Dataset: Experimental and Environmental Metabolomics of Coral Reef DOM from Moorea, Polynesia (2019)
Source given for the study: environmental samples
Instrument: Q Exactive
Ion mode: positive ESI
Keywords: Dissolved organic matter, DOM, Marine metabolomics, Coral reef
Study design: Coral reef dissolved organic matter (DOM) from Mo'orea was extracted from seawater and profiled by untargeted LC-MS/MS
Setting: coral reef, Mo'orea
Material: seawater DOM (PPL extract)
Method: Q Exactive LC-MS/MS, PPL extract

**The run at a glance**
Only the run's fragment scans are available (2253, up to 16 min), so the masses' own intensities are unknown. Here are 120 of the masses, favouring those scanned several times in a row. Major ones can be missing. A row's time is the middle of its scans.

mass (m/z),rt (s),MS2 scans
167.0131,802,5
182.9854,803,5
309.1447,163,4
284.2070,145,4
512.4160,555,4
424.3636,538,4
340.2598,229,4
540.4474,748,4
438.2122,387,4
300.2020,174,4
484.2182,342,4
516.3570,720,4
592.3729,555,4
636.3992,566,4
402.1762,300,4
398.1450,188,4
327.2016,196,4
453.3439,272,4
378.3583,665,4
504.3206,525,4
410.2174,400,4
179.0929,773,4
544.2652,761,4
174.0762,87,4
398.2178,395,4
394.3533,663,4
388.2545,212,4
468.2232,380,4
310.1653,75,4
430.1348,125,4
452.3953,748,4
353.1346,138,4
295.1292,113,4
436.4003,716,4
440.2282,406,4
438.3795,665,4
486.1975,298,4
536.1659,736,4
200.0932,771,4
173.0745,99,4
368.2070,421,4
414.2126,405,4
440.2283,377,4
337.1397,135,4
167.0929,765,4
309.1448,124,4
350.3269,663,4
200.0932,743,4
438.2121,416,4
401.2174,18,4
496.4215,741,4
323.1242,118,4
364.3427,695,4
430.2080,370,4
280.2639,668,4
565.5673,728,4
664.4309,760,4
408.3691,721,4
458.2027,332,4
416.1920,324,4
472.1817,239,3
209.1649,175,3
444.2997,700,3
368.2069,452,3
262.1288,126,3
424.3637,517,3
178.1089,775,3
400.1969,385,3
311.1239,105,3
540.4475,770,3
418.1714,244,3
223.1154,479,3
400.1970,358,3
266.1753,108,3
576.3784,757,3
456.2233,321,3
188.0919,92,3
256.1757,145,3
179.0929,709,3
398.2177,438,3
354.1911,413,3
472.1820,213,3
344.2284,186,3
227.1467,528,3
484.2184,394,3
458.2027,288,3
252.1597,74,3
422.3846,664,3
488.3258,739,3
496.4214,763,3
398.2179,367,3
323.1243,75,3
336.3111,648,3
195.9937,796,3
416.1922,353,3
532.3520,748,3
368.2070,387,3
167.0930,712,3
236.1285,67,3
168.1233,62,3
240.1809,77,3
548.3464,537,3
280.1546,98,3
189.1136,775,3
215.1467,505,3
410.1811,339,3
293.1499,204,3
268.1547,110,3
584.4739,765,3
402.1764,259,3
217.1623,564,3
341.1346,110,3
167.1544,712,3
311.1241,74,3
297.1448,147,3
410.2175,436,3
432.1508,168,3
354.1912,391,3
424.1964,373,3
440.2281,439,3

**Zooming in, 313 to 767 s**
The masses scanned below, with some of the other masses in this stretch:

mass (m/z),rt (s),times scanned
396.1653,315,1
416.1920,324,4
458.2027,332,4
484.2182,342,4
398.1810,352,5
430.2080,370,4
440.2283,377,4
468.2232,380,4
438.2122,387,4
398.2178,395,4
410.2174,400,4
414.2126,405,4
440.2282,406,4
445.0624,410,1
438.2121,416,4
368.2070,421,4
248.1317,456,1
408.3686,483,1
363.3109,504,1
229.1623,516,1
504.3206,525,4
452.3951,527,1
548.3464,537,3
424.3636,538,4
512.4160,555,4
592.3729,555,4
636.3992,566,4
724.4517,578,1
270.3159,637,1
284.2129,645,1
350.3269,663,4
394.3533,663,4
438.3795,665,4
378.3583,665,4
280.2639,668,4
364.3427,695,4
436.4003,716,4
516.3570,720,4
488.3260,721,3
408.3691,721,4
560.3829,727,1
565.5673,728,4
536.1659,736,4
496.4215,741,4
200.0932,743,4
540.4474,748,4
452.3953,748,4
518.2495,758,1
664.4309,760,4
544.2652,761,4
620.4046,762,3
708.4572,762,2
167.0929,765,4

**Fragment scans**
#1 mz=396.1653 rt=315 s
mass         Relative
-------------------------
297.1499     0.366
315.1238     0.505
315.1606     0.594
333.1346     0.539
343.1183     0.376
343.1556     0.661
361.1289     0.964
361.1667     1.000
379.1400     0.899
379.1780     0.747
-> The ion is C19H26NO8+. Confidence 0.99.
Peaks:
379.1400 C19H23O8+ loss of NH3
361.1289 C19H21O7+ loss of H2O + NH3
343.1183 C19H19O6+ loss of 2 H2O + NH3
333.1346 C18H21O6+ loss of CH5NO2
315.1238 C18H19O5+

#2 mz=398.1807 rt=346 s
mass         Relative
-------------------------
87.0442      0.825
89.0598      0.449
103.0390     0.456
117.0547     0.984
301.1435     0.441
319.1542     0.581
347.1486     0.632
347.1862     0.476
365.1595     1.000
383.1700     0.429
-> C19H28NO8+; most likely C19H24O8 as [M+NH4]+. No structure assigned. Confidence 0.84.
Peaks:
319.1542 C18H23O5+ loss of CH5NO3
301.1435 C18H21O4+
117.0547 C5H9O3+
103.0390 C4H7O3+
89.0598 C4H9O2+
87.0442 C4H7O2+

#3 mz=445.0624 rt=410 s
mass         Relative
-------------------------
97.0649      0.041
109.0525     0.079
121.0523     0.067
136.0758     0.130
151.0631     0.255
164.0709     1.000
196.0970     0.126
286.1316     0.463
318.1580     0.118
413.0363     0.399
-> Mass differences fit CH4O to 413.0363. Small ions: 136.0758 C8H10NO+. Ranked ion formulas (unconfirmed): C21H18ClN2O5S+, score 0.38. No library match.

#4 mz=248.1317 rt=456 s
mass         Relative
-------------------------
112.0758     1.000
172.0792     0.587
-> Best ion formula, uncertain: C11H22NO3S+. Confidence 0.64.
Peaks:
172.0792 C8H14NOS+ loss of C3H8O2
112.0758 C6H10NO+

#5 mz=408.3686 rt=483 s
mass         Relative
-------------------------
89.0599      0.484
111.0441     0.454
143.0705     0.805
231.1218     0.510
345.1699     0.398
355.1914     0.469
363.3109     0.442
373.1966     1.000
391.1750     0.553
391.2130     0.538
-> Mass differences fit C2H7N to 363.3109. Small ions: 143.0705 C7H11O3+, 111.0441 C6H7O2+, 89.0599 C4H9O2+. Commonly read as 89.0599 (polyethylene glycol unit), though other structures fit. No confident formula. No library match.

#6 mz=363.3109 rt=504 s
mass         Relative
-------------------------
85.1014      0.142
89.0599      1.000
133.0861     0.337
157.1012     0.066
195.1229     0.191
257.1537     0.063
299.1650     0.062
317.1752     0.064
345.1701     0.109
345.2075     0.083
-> [M+H]+ of C20H42O5; probably 3,6,9,12-Tetraoxatetracosan-1-ol, CCCCCCCCCCCCOCCOCCOCCOCCO or a near isomer. Confidence 0.74. Class: Organooxygen compounds.
Peaks:
195.1229 C8H19O5+
85.1014 C6H13+
Candidates for C20H42O5 [M+H]+, with the chance of each:
0.11 3,6,9,12-Tetraoxatetracosan-1-ol, CCCCCCCCCCCCOCCOCCOCCOCCO
0.89 none of these

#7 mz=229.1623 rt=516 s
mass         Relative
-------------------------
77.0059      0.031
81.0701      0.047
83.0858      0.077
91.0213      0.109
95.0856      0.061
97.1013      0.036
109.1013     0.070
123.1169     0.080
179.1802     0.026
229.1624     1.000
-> Best ion formula, uncertain: C13H25OS+. Confidence 0.67.
Peaks:
229.1624 C13H25OS+ precursor
179.1802 C13H23+ loss of H2OS
123.1169 C9H15+
109.1013 C8H13+
97.1013 C7H13+
95.0856 C7H11+
91.0213 C3H7OS+
83.0858 C6H11+
81.0701 C6H9+
77.0059 C2H5OS+

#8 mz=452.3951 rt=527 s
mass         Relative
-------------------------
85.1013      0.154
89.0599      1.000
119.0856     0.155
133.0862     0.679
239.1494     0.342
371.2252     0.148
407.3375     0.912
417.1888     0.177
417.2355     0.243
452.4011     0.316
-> Best ion formula, uncertain: C24H54NO6+. Confidence 0.57.
Peaks:
407.3375 C22H47O6+ loss of C2H7N
239.1494 C10H23O6+
119.0856 C9H11+
85.1013 C6H13+
Candidates for C24H50O6 [M+NH4]+, with the chance of each:
0.13 CCCCCCCCCCCCCCOCCOCCOCCOCCOCCO
0.87 none of these

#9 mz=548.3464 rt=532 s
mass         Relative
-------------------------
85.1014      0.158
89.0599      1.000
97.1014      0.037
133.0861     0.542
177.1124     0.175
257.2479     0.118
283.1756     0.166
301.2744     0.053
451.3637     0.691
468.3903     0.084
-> Tentatively CCCCCCCCCCCCOCCOCCOCCOCCOCCOCCOS(=O)(=O)O or a related isomer (C24H50O10S, [M+NH4]+). Confidence 0.70. Class: Organic sulfuric acids and derivatives.
Peaks:
451.3637 C24H51O7+ loss of H3NO3S
301.2744 C18H37O3+
283.1756 C12H27O7+
257.2479 C16H33O2+
177.1124 C8H17O4+
133.0861 C6H13O3+
89.0599 C4H9O2+
85.1014 C6H13+

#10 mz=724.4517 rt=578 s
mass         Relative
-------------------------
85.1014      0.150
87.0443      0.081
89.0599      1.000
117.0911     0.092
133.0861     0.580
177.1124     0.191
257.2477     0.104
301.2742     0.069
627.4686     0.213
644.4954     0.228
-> Tentatively CCCCCCCCCCCCOCCOCCOCCOCCOCCOCCOCCOCCOCCOCCOS(=O)(=O)O or a related isomer (C32H66O14S, [M+NH4]+). Confidence 0.66. Class: Organic sulfuric acids and derivatives.
Peaks:
627.4686 C32H67O11+ loss of H3NO3S
301.2742 C18H37O3+
257.2477 C16H33O2+
177.1124 C8H17O4+
133.0861 C6H13O3+
117.0911 C6H13O2+
89.0599 C4H9O2+
87.0443 C4H7O2+
85.1014 C6H13+

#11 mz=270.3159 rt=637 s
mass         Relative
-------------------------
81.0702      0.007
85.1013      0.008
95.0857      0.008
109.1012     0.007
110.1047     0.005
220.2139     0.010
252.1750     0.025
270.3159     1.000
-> Best ion formula, uncertain: C18H40N+. May be an in-source fragment.

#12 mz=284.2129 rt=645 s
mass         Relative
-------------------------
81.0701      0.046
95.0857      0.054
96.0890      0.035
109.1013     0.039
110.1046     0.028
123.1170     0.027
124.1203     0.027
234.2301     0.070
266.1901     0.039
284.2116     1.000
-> Small ions: 123.1170 C9H15+, 109.1013 C8H13+, 95.0857 C7H11+, 81.0701 C6H9+. No confident formula. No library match.

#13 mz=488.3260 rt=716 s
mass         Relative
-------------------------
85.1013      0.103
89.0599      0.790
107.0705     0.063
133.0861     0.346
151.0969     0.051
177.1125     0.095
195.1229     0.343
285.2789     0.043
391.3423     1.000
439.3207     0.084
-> [M+NH4]+ of C22H46O8S; probably CCCCCCCCCCCCCCOCCOCCOCCOCCOS(=O)(=O)O or a near isomer. Confidence 0.74. Class: Organic sulfuric acids and derivatives.
Peaks:
391.3423 C22H47O5+ loss of H3NO3S
285.2789 C18H37O2+
195.1229 C8H19O5+
177.1125 C8H17O4+
151.0969 C6H15O4+
133.0861 C6H13O3+
107.0705 C4H11O3+
89.0599 C4H9O2+
85.1013 C6H13+

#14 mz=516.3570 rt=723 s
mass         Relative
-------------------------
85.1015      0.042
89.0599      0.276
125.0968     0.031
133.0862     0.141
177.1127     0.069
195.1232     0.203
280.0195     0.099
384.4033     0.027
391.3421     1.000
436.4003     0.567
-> Best ion formula, uncertain: C24H54NO8S+. The call may need more than this one scan. Confidence 0.58.
Peaks:
391.3421 C22H47O5+
195.1232 C8H19O5+
177.1127 C8H17O4+
133.0862 C6H13O3+
89.0599 C4H9O2+
85.1015 C6H13+

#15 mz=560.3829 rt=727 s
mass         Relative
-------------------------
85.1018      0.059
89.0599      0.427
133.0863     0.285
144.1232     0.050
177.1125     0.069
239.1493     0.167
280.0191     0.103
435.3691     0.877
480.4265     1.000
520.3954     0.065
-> Mass differences fit SO3 to 480.4265. Small ions: 133.0863 C6H13O3+, 89.0599 C4H9O2+. Commonly read as 133.0863 (polyethylene glycol unit), 89.0599 (polyethylene glycol unit), though other structures fit. No confident formula. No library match.

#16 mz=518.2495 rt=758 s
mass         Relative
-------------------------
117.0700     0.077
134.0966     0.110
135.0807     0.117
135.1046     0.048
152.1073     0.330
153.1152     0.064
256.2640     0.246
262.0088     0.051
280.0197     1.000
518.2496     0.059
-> Small ions: 152.1073 C9H14NO+, 135.0807 C9H11O+, 134.0966 C9H12N+, 117.0700 C9H9+. No confident formula. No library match.

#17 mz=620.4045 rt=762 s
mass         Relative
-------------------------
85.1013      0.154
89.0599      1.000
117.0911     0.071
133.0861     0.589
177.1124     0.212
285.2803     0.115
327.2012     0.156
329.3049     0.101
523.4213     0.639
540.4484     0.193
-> Tentatively CCCCCCCCCCCCCCOCCOCCOCCOCCOCCOCCOCCOS(=O)(=O)O or a related isomer (C28H58O11S, [M+NH4]+). Confidence 0.52. Class: Organic sulfuric acids and derivatives.
Peaks:
523.4213 C28H59O8+ loss of H3NO3S
329.3049 C20H41O3+
327.2012 C14H31O8+
177.1124 C8H17O4+
133.0861 C6H13O3+
117.0911 C6H13O2+
89.0599 C4H9O2+
85.1013 C6H13+
Candidates for C28H58O11S [M+NH4]+, with the chance of each:
0.42 CCCCCCCCCCCCCCOCCOCCOCCOCCOCCOCCOCCOS(=O)(=O)O
0.58 none of these

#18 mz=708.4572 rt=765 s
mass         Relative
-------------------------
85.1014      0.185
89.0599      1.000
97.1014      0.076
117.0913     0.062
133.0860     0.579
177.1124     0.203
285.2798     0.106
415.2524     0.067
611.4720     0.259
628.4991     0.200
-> Tentatively CCCCCCCCCCCCCCOCCOCCOCCOCCOCCOCCOCCOCCOCCOS(=O)(=O)O or a related isomer (C32H66O13S, [M+NH4]+). Confidence 0.51. Class: Organic sulfuric acids and derivatives.
Peaks:
611.4720 C32H67O10+ loss of H3NO3S
285.2798 C18H37O2+
177.1124 C8H17O4+
133.0860 C6H13O3+
117.0913 C6H13O2+
97.1014 C7H13+
89.0599 C4H9O2+
85.1014 C6H13+
Candidates for C32H66O13S [M+NH4]+, with the chance of each:
0.30 CCCCCCCCCCCCCCOCCOCCOCCOCCOCCOCCOCCOCCOCCOS(=O)(=O)O
0.70 none of these

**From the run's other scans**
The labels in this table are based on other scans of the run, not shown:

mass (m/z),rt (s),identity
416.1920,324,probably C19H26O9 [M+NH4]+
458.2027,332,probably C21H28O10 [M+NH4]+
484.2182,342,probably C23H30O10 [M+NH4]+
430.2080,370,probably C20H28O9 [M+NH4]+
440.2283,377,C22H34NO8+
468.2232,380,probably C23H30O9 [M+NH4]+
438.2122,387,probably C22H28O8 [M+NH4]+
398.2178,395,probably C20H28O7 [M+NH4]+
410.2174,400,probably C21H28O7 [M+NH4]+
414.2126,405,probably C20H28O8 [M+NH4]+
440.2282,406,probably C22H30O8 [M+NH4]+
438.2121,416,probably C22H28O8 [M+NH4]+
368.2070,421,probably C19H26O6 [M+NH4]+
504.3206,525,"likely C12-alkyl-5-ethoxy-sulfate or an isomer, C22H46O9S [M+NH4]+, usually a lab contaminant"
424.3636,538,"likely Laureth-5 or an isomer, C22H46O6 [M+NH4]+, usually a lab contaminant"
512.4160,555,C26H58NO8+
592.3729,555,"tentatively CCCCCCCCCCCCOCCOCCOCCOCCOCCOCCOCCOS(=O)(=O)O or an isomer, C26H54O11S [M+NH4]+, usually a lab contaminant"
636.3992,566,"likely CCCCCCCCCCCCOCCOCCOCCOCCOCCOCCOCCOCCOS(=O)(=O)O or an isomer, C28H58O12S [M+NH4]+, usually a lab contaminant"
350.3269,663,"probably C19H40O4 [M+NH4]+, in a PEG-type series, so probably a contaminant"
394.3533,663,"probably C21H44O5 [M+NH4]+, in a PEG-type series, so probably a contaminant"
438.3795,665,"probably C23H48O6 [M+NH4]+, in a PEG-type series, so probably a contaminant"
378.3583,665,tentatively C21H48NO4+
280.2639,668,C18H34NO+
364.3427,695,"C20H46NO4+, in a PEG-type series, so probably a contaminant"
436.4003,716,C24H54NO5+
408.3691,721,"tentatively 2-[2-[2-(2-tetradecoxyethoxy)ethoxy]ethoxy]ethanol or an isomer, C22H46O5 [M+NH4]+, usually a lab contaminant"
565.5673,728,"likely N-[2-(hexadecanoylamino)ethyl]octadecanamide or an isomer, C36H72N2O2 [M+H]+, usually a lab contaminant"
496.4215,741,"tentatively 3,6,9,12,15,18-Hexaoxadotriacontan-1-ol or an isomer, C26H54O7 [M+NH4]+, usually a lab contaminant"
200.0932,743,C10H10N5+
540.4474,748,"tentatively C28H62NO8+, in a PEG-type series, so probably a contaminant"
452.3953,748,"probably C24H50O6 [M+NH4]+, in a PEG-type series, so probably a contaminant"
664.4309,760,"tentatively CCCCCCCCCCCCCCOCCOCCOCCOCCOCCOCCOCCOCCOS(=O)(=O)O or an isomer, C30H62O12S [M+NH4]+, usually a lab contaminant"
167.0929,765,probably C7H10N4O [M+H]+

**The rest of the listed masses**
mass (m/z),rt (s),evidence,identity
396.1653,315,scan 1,C19H26NO8+
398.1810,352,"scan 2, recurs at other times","probably C19H24O8 [M+NH4]+ (perhaps background, or a peak's tail)"
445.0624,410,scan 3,unknown
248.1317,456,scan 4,tentatively C11H22NO3S+
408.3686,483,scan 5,unknown
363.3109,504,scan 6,"likely 3,6,9,12-Tetraoxatetracosan-1-ol or an isomer, C20H42O5 [M+H]+, usually a lab contaminant"
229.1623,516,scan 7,tentatively C13H25OS+
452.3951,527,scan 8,tentatively C24H54NO6+
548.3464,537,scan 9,"tentatively CCCCCCCCCCCCOCCOCCOCCOCCOCCOCCOS(=O)(=O)O or an isomer, C24H50O10S [M+NH4]+, usually a lab contaminant"
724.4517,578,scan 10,"tentatively CCCCCCCCCCCCOCCOCCOCCOCCOCCOCCOCCOCCOCCOCCOS(=O)(=O)O or an isomer, C32H66O14S [M+NH4]+, usually a lab contaminant"
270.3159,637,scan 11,tentatively C18H40N+
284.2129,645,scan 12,unknown
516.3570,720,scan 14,tentatively C24H54NO8S+
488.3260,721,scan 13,"likely CCCCCCCCCCCCCCOCCOCCOCCOCCOS(=O)(=O)O or an isomer, C22H46O8S [M+NH4]+, usually a lab contaminant"
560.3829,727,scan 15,unknown
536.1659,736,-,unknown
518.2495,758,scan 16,unknown
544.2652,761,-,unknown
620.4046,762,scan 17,"tentatively CCCCCCCCCCCCCCOCCOCCOCCOCCOCCOCCOCCOS(=O)(=O)O or an isomer, C28H58O11S [M+NH4]+, usually a lab contaminant"
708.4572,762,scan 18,"tentatively CCCCCCCCCCCCCCOCCOCCOCCOCCOCCOCCOCCOCCOCCOS(=O)(=O)O or an isomer, C32H66O13S [M+NH4]+, usually a lab contaminant"